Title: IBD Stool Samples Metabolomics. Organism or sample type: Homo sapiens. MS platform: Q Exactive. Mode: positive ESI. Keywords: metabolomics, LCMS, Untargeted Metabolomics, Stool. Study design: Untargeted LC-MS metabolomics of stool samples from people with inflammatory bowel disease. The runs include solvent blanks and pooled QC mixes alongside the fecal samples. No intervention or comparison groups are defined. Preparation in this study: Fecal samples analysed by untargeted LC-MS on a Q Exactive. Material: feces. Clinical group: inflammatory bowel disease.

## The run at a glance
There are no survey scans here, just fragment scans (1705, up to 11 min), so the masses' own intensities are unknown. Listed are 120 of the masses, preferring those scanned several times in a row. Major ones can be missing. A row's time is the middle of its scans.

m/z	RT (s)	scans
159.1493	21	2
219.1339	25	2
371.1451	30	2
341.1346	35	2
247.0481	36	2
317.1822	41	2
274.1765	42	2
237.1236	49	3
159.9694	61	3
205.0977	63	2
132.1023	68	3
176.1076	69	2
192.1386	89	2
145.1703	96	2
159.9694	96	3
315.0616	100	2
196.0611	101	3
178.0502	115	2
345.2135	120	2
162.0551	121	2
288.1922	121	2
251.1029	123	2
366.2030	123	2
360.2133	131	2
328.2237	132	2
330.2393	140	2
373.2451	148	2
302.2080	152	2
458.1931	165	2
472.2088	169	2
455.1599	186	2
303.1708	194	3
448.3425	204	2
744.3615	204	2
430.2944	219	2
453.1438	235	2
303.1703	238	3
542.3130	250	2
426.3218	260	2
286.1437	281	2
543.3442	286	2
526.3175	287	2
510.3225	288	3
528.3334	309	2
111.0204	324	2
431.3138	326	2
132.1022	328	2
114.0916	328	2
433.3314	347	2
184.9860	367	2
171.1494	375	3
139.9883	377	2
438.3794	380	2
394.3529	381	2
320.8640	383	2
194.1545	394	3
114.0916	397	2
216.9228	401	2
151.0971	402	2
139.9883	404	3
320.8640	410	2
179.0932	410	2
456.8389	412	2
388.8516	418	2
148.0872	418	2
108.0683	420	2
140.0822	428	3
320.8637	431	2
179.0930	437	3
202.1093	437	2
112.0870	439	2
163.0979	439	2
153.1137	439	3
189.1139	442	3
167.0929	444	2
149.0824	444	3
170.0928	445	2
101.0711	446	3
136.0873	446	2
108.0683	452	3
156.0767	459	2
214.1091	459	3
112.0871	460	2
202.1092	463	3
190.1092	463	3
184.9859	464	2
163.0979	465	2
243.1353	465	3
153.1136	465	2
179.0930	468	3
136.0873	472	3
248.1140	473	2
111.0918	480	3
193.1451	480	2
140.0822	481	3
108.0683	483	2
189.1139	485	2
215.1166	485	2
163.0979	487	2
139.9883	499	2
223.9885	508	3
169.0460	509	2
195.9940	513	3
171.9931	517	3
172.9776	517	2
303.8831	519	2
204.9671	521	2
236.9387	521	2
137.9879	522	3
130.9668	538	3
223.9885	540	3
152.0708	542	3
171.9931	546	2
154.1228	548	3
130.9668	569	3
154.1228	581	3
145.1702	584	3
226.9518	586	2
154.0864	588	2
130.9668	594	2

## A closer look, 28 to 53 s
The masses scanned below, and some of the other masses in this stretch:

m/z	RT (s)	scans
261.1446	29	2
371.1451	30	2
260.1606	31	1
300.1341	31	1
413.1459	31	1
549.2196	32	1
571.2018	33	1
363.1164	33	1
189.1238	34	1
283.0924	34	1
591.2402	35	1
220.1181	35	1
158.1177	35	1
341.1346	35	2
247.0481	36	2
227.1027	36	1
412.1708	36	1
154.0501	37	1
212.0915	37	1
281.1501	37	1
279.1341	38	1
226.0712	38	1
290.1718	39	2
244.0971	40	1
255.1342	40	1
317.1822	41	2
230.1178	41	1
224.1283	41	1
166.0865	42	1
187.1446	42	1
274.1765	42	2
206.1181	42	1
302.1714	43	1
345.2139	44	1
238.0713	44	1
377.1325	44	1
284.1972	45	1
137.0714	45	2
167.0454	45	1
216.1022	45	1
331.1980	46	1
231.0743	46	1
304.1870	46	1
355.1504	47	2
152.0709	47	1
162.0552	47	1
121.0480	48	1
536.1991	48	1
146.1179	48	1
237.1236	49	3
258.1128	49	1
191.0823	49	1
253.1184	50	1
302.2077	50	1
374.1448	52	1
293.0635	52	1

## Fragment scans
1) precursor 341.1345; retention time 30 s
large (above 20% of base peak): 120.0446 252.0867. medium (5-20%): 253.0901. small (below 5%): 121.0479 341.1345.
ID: Ion C15H21N2O7+, likely [M+H]+ of C15H20N2O7; structure open. (p = 0.97).
Assigned peaks: 341.1345: precursor; 252.0867: C12H14NO5+; 120.0446: C7H6NO+
Structure candidates for C15H20N2O7 [M+H]+, most likely first: CC(NC(=O)c1ccc(NC2OCC(O)C(O)C2O)cc1)C(=O)O (in silico) 15%; O=C(O)CCNC(=O)c1ccc(NC2OCC(O)C(O)C2O)cc1 (in silico) 3%; not listed 82%

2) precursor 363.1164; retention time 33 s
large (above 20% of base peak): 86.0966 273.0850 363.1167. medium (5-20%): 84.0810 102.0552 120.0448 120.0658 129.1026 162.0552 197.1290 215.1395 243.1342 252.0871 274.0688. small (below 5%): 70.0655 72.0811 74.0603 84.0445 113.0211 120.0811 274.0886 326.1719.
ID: Elutes with scan 1, and the two masses fit one molecule, C15H20N2O7, as [M+H]+ there and [M+Na]+ here. So this ion is probably C15H20N2NaO7+.
Assigned peaks: 363.1167: precursor; 274.0688: C12H13NNaO5+; 273.0850: C12H14N2NaO4+; 252.0871: C12H14NO5+; 243.1342: C11H19N2O4+; 197.1290: C10H17N2O2+; 162.0552: C9H8NO2+; 129.1026: C6H13N2O+; 120.0811: C8H10N+; 120.0658: C4H10NO3+; 120.0448: C7H6NO+; 113.0211: C3H6NaO3+; 102.0552: C4H8NO2+; 86.0966: C5H12N+; 84.0810: C5H10N+; 84.0445: C4H6NO+; 74.0603: C3H8NO+; 72.0811: C4H10N+; 70.0655: C4H8N+

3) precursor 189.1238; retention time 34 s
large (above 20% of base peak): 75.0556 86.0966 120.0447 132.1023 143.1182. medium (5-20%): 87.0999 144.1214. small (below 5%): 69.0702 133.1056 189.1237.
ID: Ion C8H17N2O3+, likely [M+H]+ of C8H16N2O3; structure open. (p = 0.94). Likely class: Carboxylic acids and derivatives.
Assigned peaks: 189.1237: precursor; 143.1182: C7H15N2O+; 132.1023: C6H14NO2+; 86.0966: C5H12N+; 75.0556: C2H7N2O+
Structure candidates for C8H16N2O3 [M+H]+, most likely first: Gly-Ile, CCC(C)C(NC(=O)CN)C(=O)O 15%; Gly-Leu, CC(C)CC(NC(=O)CN)C(=O)O 12%; not listed 73%

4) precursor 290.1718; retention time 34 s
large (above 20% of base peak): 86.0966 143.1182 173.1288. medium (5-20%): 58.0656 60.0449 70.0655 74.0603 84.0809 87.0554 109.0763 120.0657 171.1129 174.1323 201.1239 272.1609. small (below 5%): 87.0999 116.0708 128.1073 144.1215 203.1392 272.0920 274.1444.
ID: Ion C12H24N3O5+, likely [M+H]+ of C12H23N3O5; structure open. (p = 0.96). Likely class: Carboxylic acids and derivatives.
Assigned peaks: 272.1609: C12H22N3O4+; 201.1239: C9H17N2O3+; 173.1288: C8H17N2O2+; 171.1129: C8H15N2O2+; 143.1182: C7H15N2O+; 128.1073: C7H14NO+; 120.0657: C4H10NO3+; 109.0763: C6H9N2+; 87.0554: C3H7N2O+; 86.0966: C5H12N+; 84.0809: C5H10N+; 74.0603: C3H8NO+; 70.0655: C4H8N+; 60.0449: C2H6NO+; 58.0656: C3H8N+
Structure candidates for C12H23N3O5 [M+H]+, most likely first: Leu-Ser-Ala, CC(C)CC(N)C(=O)NC(CO)C(=O)NC(C)C(=O)O 8%; Ser-Leu-Ala, CC(C)CC(NC(=O)C(N)CO)C(=O)NC(C)C(=O)O 7%; Gly-Leu-Thr, CC(C)CC(NC(=O)CN)C(=O)NC(C(=O)O)C(C)O 6%; not listed 79%

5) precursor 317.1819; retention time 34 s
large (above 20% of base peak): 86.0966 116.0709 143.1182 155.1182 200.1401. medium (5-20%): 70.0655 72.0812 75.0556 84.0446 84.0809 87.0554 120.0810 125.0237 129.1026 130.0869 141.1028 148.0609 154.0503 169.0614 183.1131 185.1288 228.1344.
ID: Ion C13H25N4O5+, likely [M+H]+ of C13H24N4O5; structure open. (p = 0.98).
Assigned peaks: 228.1344: C10H18N3O3+; 200.1401: C9H18N3O2+; 185.1288: C9H17N2O2+; 183.1131: C9H15N2O2+; 169.0614: C7H9N2O3+; 155.1182: C8H15N2O+; 154.0503: C7H8NO3+; 148.0609: C5H10NO4+; 143.1182: C7H15N2O+; 141.1028: C7H13N2O+; 130.0869: C6H12NO2+; 129.1026: C6H13N2O+; 125.0237: C6H5O3+; 120.0810: C8H10N+; 116.0709: C5H10NO2+; 87.0554: C3H7N2O+; 86.0966: C5H12N+; 84.0809: C5H10N+; 84.0446: C4H6NO+; 75.0556: C2H7N2O+; 72.0812: C4H10N+; 70.0655: C4H8N+

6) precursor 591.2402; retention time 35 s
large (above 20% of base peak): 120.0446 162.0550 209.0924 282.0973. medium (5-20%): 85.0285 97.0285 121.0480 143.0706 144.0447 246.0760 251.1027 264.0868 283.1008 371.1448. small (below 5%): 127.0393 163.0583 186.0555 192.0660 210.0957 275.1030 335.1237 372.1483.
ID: Small ions: 143.0706 C7H11O3+, 97.0285 C5H5O2+, 85.0285 C4H5O2+.

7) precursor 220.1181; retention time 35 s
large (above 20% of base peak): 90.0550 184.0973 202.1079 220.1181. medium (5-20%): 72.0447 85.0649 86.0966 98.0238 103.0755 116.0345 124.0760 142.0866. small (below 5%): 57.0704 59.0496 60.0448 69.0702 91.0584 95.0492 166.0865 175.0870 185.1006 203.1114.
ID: Level 2: pantothenic acid | C9H17NO5 | [M+H]+ | CC(C)(CO)C(O)C(=O)NCCC(=O)O. Compound class: Organooxygen compounds.
Assigned peaks: 220.1181: precursor; 202.1079: C9H16NO4+; 184.0973: C9H14NO3+; 166.0865: C9H12NO2+; 142.0866: C7H12NO2+; 124.0760: C7H10NO+; 116.0345: C4H6NO3+; 103.0755: C5H11O2+; 98.0238: C4H4NO2+; 95.0492: C6H7O+; 90.0550: C3H8NO2+; 86.0966: C5H12N+; 85.0649: C5H9O+; 72.0447: C3H6NO+; 69.0702: C5H9+; 59.0496: C3H7O+; 57.0704: C4H9+

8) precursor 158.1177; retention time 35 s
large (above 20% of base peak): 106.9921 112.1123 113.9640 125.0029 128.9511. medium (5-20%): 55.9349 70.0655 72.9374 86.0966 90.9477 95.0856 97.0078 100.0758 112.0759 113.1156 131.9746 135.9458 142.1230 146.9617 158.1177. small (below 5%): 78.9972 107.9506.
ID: Ion C8H16NO2+, likely [M+H]+ of C8H15NO2; structure open. Some main peaks are unassigned, so the spectrum may be mixed.

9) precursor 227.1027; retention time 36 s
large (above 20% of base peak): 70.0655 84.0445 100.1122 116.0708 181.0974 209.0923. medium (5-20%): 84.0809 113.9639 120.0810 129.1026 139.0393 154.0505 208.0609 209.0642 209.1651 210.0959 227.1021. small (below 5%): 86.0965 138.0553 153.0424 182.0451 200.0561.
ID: Ion C10H15N2O4+, likely [M+H]+ of C10H14N2O4; structure open. (p = 0.90).
Assigned peaks: 227.1021: precursor; 209.0923: C10H13N2O3+; 182.0451: C8H8NO4+; 181.0974: C9H13N2O2+; 154.0505: C7H8NO3+; 139.0393: C7H7O3+; 138.0553: C7H8NO2+; 129.1026: C6H13N2O+; 120.0810: C8H10N+; 116.0708: C5H10NO2+; 86.0965: C5H12N+; 84.0809: C5H10N+; 84.0445: C4H6NO+; 70.0655: C4H8N+
Structure candidates for C10H14N2O4 [M+H]+, most likely first: Cyclo(Pro-Glu), O=C(O)CCC1NC(=O)C2CCCN2C1=O 10%; not listed 90%

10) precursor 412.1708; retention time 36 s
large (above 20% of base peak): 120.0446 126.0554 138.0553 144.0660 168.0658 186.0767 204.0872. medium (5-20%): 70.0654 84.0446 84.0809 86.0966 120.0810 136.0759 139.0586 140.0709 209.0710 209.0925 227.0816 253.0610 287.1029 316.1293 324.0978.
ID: Ion C18H26N3O8+, likely [M+H]+ of C18H25N3O8; structure open. (p = 0.94).
Assigned peaks: 324.0978: C17H14N3O4+; 316.1293: C16H18N3O4+; 287.1029: C15H15N2O4+; 209.0925: C10H13N2O3+; 209.0710: C13H9N2O+; 204.0872: C8H14NO5+; 186.0767: C8H12NO4+; 168.0658: C8H10NO3+; 144.0660: C6H10NO3+; 140.0709: C7H10NO2+; 138.0553: C7H8NO2+; 136.0759: C8H10NO+; 126.0554: C6H8NO2+; 120.0810: C8H10N+; 120.0446: C7H6NO+; 86.0966: C5H12N+; 84.0809: C5H10N+; 84.0446: C4H6NO+; 70.0654: C4H8N+
Structure candidates for C18H25N3O8 [M+H]+, most likely first: CC(=O)NC1C(Nc2ccccc2C(=O)NC(C)C(=O)O)OC(CO)C(O)C1O (in silico) 20%; not listed 80%

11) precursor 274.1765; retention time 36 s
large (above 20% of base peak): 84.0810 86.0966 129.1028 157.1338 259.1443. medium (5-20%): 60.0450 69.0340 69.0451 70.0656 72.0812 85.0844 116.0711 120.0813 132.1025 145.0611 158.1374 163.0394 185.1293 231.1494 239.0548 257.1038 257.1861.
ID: Ion C12H24N3O4+, likely [M+H]+ of C12H23N3O4; structure open. (p = 0.95).
Assigned peaks: 185.1293: C9H17N2O2+; 157.1338: C8H17N2O+; 145.0611: C5H9N2O3+; 132.1025: C6H14NO2+; 129.1028: C6H13N2O+; 120.0813: C8H10N+; 116.0711: C5H10NO2+; 86.0966: C5H12N+; 84.0810: C5H10N+; 72.0812: C4H10N+; 70.0656: C4H8N+; 69.0451: C3H5N2+; 69.0340: C4H5O+; 60.0450: C2H6NO+
Structure candidates for C12H23N3O4 [M+H]+, most likely first: Ala-Leu-Ala, CC(C)CC(NC(=O)C(C)N)C(=O)NC(C)C(=O)O 17%; Ala-Ile-Ala, CCC(C)C(NC(=O)C(C)N)C(=O)NC(C)C(=O)O 10%; Ala-Ala-Ile, CCC(C)C(NC(=O)C(C)NC(=O)C(C)N)C(=O)O 7%; Leu-Ala-Ala, CC(C)CC(N)C(=O)NC(C)C(=O)NC(C)C(=O)O 4%; not listed 62%

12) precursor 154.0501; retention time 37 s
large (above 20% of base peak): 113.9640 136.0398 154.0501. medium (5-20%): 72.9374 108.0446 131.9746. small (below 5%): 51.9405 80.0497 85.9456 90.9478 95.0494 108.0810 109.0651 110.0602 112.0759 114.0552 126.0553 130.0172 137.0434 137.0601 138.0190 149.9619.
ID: Ion C7H8NO3+, likely [M+H]+ of C7H7NO3; structure open. (p = 0.96).
Assigned peaks: 154.0501: precursor; 138.0190: C6H4NO3+; 136.0398: C7H6NO2+; 126.0553: C6H8NO2+; 110.0602: C6H8NO+; 108.0446: C6H6NO+; 95.0494: C6H7O+; 80.0497: C5H6N+
Structure candidates for C7H7NO3 [M+H]+, most likely first: 5-Aminosalicylic acid, Nc1ccc(O)c(C(=O)O)c1 32%; Iso-maleimycin, O=C1NC(=O)C2=C1CC(O)C2 6%; 2-Amino-5-hydroxybenzoic acid, Nc1ccc(O)cc1C(=O)O 6%; 3-Hydroxyanthranilic acid, Nc1c(O)cccc1C(=O)O 6%; not listed 50%

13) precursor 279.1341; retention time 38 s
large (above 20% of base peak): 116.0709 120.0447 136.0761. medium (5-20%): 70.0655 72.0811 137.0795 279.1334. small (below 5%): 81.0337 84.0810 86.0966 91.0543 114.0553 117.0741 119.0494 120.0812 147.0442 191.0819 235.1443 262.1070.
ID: [M+H]+, C14H18N2O4, NC(Cc1ccc(O)cc1)C(=O)N1CCCC1C(=O)O, tyrosyl-proline [level 2]. Belongs to Carboxylic acids and derivatives.
Assigned peaks: 279.1334: precursor; 262.1070: C14H16NO4+; 147.0442: C9H7O2+; 136.0761: C8H10NO+ tyrosine immonium; 120.0812: C8H10N+ phenylalanine immonium; 119.0494: C8H7O+; 116.0709: C5H10NO2+; 114.0553: C5H8NO2+; 91.0543: C7H7+ benzyl/tropylium; 86.0966: C5H12N+; 84.0810: C5H10N+; 72.0811: C4H10N+; 70.0655: C4H8N+ pyrrolinium (proline/pyrrolidine immonium)

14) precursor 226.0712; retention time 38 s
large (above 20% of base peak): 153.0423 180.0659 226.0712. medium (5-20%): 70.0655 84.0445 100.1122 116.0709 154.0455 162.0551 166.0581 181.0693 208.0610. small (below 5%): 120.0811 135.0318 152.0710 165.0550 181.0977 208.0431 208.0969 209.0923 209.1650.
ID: Ion C10H12NO5+, likely [M+H]+ of C10H11NO5; structure open. (p = 0.99). Likely class: Carboxylic acids and derivatives.
Assigned peaks: 226.0712: precursor; 208.0610: C10H10NO4+; 180.0659: C9H10NO3+; 162.0551: C9H8NO2+; 153.0423: C7H7NO3+•; 84.0445: C4H6NO+; 70.0655: C4H8N+

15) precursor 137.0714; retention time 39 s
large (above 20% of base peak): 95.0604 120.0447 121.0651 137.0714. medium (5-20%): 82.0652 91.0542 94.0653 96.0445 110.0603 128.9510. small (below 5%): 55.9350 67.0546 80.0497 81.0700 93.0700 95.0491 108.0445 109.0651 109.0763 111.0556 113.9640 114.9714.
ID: The ion is C7H9N2O+. (p = 0.91).
Assigned peaks: 137.0714: precursor; 120.0447: C7H6NO+; 111.0556: C5H7N2O+; 110.0603: C6H8NO+; 109.0763: C6H9N2+; 108.0445: C6H6NO+; 96.0445: C5H6NO+; 95.0604: C5H7N2+; 95.0491: C6H7O+; 94.0653: C6H8N+; 82.0652: C5H8N+; 81.0700: C6H9+; 80.0497: C5H6N+; 67.0546: C5H7+

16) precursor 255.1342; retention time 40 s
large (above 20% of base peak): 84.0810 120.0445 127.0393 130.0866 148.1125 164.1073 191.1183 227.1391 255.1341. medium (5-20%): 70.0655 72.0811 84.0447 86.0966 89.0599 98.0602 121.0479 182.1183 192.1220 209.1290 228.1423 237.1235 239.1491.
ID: The ion is C12H19N2O4+. (p = 0.96). Likely class: Carboxylic acids and derivatives.
Assigned peaks: 255.1341: precursor; 237.1235: C12H17N2O3+; 227.1391: C11H19N2O3+; 209.1290: C11H17N2O2+; 191.1183: C11H15N2O+; 182.1183: C10H16NO2+; 164.1073: C10H14NO+; 148.1125: C10H14N+; 130.0866: C6H12NO2+; 127.0393: C6H7O3+; 120.0445: C7H6NO+; 98.0602: C5H8NO+; 89.0599: C4H9O2+; 86.0966: C5H12N+; 84.0810: C5H10N+; 84.0447: C4H6NO+; 72.0811: C4H10N+; 70.0655: C4H8N+

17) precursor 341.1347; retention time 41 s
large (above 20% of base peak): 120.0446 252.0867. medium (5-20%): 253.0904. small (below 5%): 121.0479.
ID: Ion C15H21N2O7+, likely [M+H]+ of C15H20N2O7; structure open. (p = 0.97). Likely class: Benzene and substituted derivatives.
Assigned peaks: 252.0867: C12H14NO5+; 120.0446: C7H6NO+
Structure candidates for C15H20N2O7 [M+H]+, most likely first: CC(NC(=O)c1ccc(NC2OCC(O)C(O)C2O)cc1)C(=O)O (in silico) 15%; O=C(O)CCNC(=O)c1ccc(NC2OCC(O)C(O)C2O)cc1 (in silico) 3%; not listed 82%

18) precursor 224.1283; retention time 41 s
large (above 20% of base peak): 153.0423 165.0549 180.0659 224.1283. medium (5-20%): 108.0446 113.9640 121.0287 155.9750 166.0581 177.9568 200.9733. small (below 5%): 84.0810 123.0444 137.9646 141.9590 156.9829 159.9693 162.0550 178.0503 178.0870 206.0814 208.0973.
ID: The ion is C12H18NO3+. May be an in-source fragment. (p = 0.98).
Assigned peaks: 224.1283: precursor; 180.0659: C9H10NO3+; 165.0549: C9H9O3+; 153.0423: C7H7NO3+•; 121.0287: C7H5O2+; 108.0446: C6H6NO+; 84.0810: C5H10N+

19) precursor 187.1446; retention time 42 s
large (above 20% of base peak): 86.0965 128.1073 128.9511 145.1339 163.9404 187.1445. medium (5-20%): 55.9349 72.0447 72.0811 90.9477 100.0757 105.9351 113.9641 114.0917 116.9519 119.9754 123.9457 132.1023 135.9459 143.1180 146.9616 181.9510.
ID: C9H18N2O2, seen as [M+H]+; assigned to N-(5-acetamidopentyl)acetamide, CC(=O)NCCCCCNC(C)=O. (p = 0.94). Likely class: Carboxylic acids and derivatives.
Assigned peaks: 187.1445: precursor; 145.1339: C7H17N2O+; 143.1180: C7H15N2O+; 132.1023: C6H14NO2+; 128.1073: C7H14NO+; 114.0917: C6H12NO+; 100.0757: C5H10NO+; 86.0965: C5H12N+; 72.0811: C4H10N+; 72.0447: C3H6NO+
Structure candidates for C9H18N2O2 [M+H]+, most likely first: N-(5-acetamidopentyl)acetamide, CC(=O)NCCCCCNC(C)=O 94%; not listed 6%

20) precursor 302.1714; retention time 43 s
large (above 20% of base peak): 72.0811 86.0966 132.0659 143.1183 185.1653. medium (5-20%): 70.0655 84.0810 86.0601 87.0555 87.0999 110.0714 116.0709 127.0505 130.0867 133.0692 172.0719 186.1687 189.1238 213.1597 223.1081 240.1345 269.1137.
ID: Ion C13H24N3O5+, likely [M+H]+ of C13H23N3O5; structure open. (p = 0.95). Likely class: Carboxylic acids and derivatives.
Assigned peaks: 240.1345: C11H18N3O3+; 223.1081: C11H15N2O3+; 213.1597: C11H21N2O2+; 189.1238: C8H17N2O3+; 185.1653: C10H21N2O+; 172.0719: C6H10N3O3+; 143.1183: C7H15N2O+; 132.0659: C5H10NO3+; 130.0867: C6H12NO2+; 127.0505: C5H7N2O2+; 116.0709: C5H10NO2+; 110.0714: C5H8N3+; 87.0555: C3H7N2O+; 86.0966: C5H12N+; 86.0601: C4H8NO+; 84.0810: C5H10N+; 72.0811: C4H10N+; 70.0655: C4H8N+
Structure candidates for C13H23N3O5 [M+H]+, most likely first: CCC(C)C(NC(=O)CN)C(=O)N1CC(O)CC1C(=O)O (in silico) 15%; CC(C)CC(NC(=O)CN)C(=O)N1CC(O)CC1C(=O)O 13%; not listed 72%

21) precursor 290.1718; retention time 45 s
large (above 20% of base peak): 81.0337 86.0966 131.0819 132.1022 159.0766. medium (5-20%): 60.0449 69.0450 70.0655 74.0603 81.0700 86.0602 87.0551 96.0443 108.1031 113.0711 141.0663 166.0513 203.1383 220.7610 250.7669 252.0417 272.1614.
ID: Ion C12H24N3O5+, likely [M+H]+ of C12H23N3O5; structure open. (p = 0.96). Likely class: Carboxylic acids and derivatives.
Assigned peaks: 272.1614: C12H22N3O4+; 159.0766: C6H11N2O3+; 141.0663: C6H9N2O2+; 132.1022: C6H14NO2+; 131.0819: C5H11N2O2+; 113.0711: C5H9N2O+; 96.0443: C5H6NO+; 87.0551: C3H7N2O+; 86.0966: C5H12N+; 86.0602: C4H8NO+; 81.0700: C6H9+; 81.0337: C5H5O+; 74.0603: C3H8NO+; 70.0655: C4H8N+; 69.0450: C3H5N2+; 60.0449: C2H6NO+
Structure candidates for C12H23N3O5 [M+H]+, most likely first: Gly-Thr-Leu, CC(C)CC(NC(=O)C(NC(=O)CN)C(C)O)C(=O)O 14%; Gly-Thr-Ile, CCC(C)C(NC(=O)C(NC(=O)CN)C(C)O)C(=O)O 3%; not listed 83%

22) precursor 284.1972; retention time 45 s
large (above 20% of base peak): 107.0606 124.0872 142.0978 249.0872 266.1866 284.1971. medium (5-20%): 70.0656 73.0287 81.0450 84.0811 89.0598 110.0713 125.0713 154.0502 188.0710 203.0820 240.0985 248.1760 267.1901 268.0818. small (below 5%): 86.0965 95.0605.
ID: Ion C14H26N3O3+, likely [M+H]+ of C14H25N3O3; structure open. (p = 0.83).
Assigned peaks: 284.1971: precursor; 266.1866: C14H24N3O2+; 248.1760: C14H22N3O+; 154.0502: C7H8NO3+; 142.0978: C6H12N3O+; 125.0713: C6H9N2O+; 124.0872: C6H10N3+; 110.0713: C5H8N3+; 107.0606: C6H7N2+; 95.0605: C5H7N2+; 86.0965: C5H12N+; 84.0811: C5H10N+; 81.0450: C4H5N2+; 73.0287: C3H5O2+; 70.0656: C4H8N+
Structure candidates for C14H25N3O3 [M+H]+, most likely first: O=C(CCCCCCCO)NC(CO)Cc1cnc[nH]1 (in silico) 6%; CCC(O)CCCCC(=O)NC(CO)Cc1cnc[nH]1 (in silico) 5%; not listed 89%

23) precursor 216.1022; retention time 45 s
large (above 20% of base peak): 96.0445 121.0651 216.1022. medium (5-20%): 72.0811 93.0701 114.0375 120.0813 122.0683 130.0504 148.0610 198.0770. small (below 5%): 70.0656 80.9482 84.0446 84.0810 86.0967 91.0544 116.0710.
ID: The ion is C13H14NO2+. (p = 1.00).
Assigned peaks: 216.1022: precursor; 121.0651: C8H9O+; 120.0813: C8H10N+; 96.0445: C5H6NO+; 93.0701: C7H9+; 70.0656: C4H8N+

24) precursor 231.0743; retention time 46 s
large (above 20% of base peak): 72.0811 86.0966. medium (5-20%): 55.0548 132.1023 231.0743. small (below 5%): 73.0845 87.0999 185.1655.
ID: Tentative composition C10H12N2NaO3+. Another ion of the same compound would help confirm this. (p = 0.67).
Assigned peaks: 231.0743: precursor; 72.0811: C4H10N+; 55.0548: C4H7+

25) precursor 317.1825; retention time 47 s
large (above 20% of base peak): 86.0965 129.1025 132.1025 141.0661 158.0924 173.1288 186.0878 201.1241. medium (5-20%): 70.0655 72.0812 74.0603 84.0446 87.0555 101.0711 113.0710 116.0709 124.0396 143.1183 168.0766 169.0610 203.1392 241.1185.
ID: Ion C13H25N4O5+, likely [M+H]+ of C13H24N4O5; structure open. (p = 0.95).
Assigned peaks: 241.1185: C11H17N2O4+; 203.1392: C9H19N2O3+; 201.1241: C9H17N2O3+; 186.0878: C7H12N3O3+; 173.1288: C8H17N2O2+; 169.0610: C7H9N2O3+; 168.0766: C7H10N3O2+; 158.0924: C6H12N3O2+; 143.1183: C7H15N2O+; 141.0661: C6H9N2O2+; 132.1025: C6H14NO2+; 129.1025: C6H13N2O+; 124.0396: C6H6NO2+; 116.0709: C5H10NO2+; 113.0710: C5H9N2O+; 101.0711: C4H9N2O+; 87.0555: C3H7N2O+; 86.0965: C5H12N+; 84.0446: C4H6NO+; 74.0603: C3H8NO+; 72.0812: C4H10N+; 70.0655: C4H8N+
Structure candidates for C13H24N4O5 [M+H]+, most likely first: Gln-Gly-Leu, CC(C)CC(NC(=O)CNC(=O)C(N)CCC(N)=O)C(=O)O 5%; Gln-Gly-Ile, CCC(C)C(NC(=O)CNC(=O)C(N)CCC(N)=O)C(=O)O 5%; not listed 90%

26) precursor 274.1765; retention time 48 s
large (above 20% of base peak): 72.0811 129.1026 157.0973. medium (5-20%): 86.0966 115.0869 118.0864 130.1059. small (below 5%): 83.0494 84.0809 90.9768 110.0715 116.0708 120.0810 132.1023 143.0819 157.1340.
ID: Ion C12H24N3O4+, likely [M+H]+ of C12H23N3O4; structure open. (p = 0.98).
Assigned peaks: 157.0973: C7H13N2O2+; 143.0819: C6H11N2O2+; 132.1023: C6H14NO2+; 129.1026: C6H13N2O+; 118.0864: C5H12NO2+; 115.0869: C5H11N2O+; 86.0966: C5H12N+; 72.0811: C4H10N+
Structure candidates for C12H23N3O4 [M+H]+, most likely first: Gly-Val-Val, CC(C)C(NC(=O)C(NC(=O)CN)C(C)C)C(=O)O 45%; Val-Gly-Val, CC(C)C(N)C(=O)NCC(=O)NC(C(=O)O)C(C)C 5%; not listed 50%

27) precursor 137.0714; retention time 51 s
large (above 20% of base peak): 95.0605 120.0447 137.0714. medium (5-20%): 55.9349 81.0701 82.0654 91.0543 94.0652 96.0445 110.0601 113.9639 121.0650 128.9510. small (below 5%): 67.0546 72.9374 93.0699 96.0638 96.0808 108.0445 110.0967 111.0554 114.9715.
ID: The ion is C7H9N2O+. (p = 0.91).
Assigned peaks: 137.0714: precursor; 120.0447: C7H6NO+; 111.0554: C5H7N2O+; 110.0601: C6H8NO+; 108.0445: C6H6NO+; 96.0445: C5H6NO+; 95.0605: C5H7N2+; 94.0652: C6H8N+; 82.0654: C5H8N+; 81.0701: C6H9+; 67.0546: C5H7+

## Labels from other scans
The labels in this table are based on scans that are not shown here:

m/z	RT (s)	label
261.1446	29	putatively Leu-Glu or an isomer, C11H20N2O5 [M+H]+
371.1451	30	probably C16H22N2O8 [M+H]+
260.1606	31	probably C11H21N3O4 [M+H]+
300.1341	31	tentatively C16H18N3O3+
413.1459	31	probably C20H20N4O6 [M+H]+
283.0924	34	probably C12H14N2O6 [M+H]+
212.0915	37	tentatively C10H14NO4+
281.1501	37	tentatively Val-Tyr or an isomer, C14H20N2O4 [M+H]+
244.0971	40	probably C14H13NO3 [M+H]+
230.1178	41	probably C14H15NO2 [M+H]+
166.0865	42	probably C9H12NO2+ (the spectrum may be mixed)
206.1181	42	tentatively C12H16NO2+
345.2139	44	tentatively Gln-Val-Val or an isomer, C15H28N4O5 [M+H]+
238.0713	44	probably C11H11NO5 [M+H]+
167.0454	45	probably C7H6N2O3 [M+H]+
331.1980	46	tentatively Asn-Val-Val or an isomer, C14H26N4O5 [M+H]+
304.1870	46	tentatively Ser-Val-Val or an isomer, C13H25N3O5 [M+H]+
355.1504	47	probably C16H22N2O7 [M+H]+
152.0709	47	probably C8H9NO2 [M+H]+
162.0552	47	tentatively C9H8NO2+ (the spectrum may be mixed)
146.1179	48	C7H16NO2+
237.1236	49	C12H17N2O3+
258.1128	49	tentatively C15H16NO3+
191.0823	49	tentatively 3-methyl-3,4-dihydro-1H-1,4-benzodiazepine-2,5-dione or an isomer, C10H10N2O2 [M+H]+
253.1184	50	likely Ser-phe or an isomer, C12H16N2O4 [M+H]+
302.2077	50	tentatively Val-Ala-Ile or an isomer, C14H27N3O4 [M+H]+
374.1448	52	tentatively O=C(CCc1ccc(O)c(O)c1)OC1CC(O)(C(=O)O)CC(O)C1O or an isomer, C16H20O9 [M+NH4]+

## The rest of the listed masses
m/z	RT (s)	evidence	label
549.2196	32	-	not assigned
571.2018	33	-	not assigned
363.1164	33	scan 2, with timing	probably [M+Na]+ of the molecule that gives 341.1346 (C15H20N2O7)
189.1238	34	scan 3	probably C8H16N2O3 [M+H]+
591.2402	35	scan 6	not assigned
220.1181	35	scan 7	putatively pantothenic acid, C9H17NO5 [M+H]+
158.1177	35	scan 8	probably C8H15NO2 [M+H]+ (the spectrum may be mixed)
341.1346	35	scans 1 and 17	probably C15H20N2O7 [M+H]+
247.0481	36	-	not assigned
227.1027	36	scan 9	probably C10H14N2O4 [M+H]+
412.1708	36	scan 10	probably C18H25N3O8 [M+H]+
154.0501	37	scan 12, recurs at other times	probably C7H7NO3 [M+H]+ (perhaps background, or a peak's tail)
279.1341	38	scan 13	putatively tyrosyl-proline, C14H18N2O4 [M+H]+
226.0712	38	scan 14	probably C10H11NO5 [M+H]+
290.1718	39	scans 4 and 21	probably C12H23N3O5 [M+H]+
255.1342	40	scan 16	C12H19N2O4+
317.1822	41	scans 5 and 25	probably C13H24N4O5 [M+H]+
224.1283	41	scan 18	C12H18NO3+
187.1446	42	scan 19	N-(5-acetamidopentyl)acetamide, C9H18N2O2 [M+H]+
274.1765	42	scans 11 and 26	probably C12H23N3O4 [M+H]+
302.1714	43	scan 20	probably C13H23N3O5 [M+H]+
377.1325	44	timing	probably [M+Na]+ of the molecule that gives 355.1504 (C16H22N2O7)
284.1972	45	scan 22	probably C14H25N3O3 [M+H]+
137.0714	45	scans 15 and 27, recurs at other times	C7H9N2O+ (perhaps background, or a peak's tail)
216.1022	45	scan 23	C13H14NO2+
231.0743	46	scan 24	tentatively C10H12N2NaO3+
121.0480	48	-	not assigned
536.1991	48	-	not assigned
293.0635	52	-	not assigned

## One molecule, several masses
- At 35 s, 2 masses probably come from one molecule, C15H20N2O7: 341.1346 [M+H]+ and 363.1164 [M+Na]+.
- At 47 s, 2 masses probably come from one molecule, C16H22N2O7: 355.1504 [M+H]+ and 377.1325 [M+Na]+.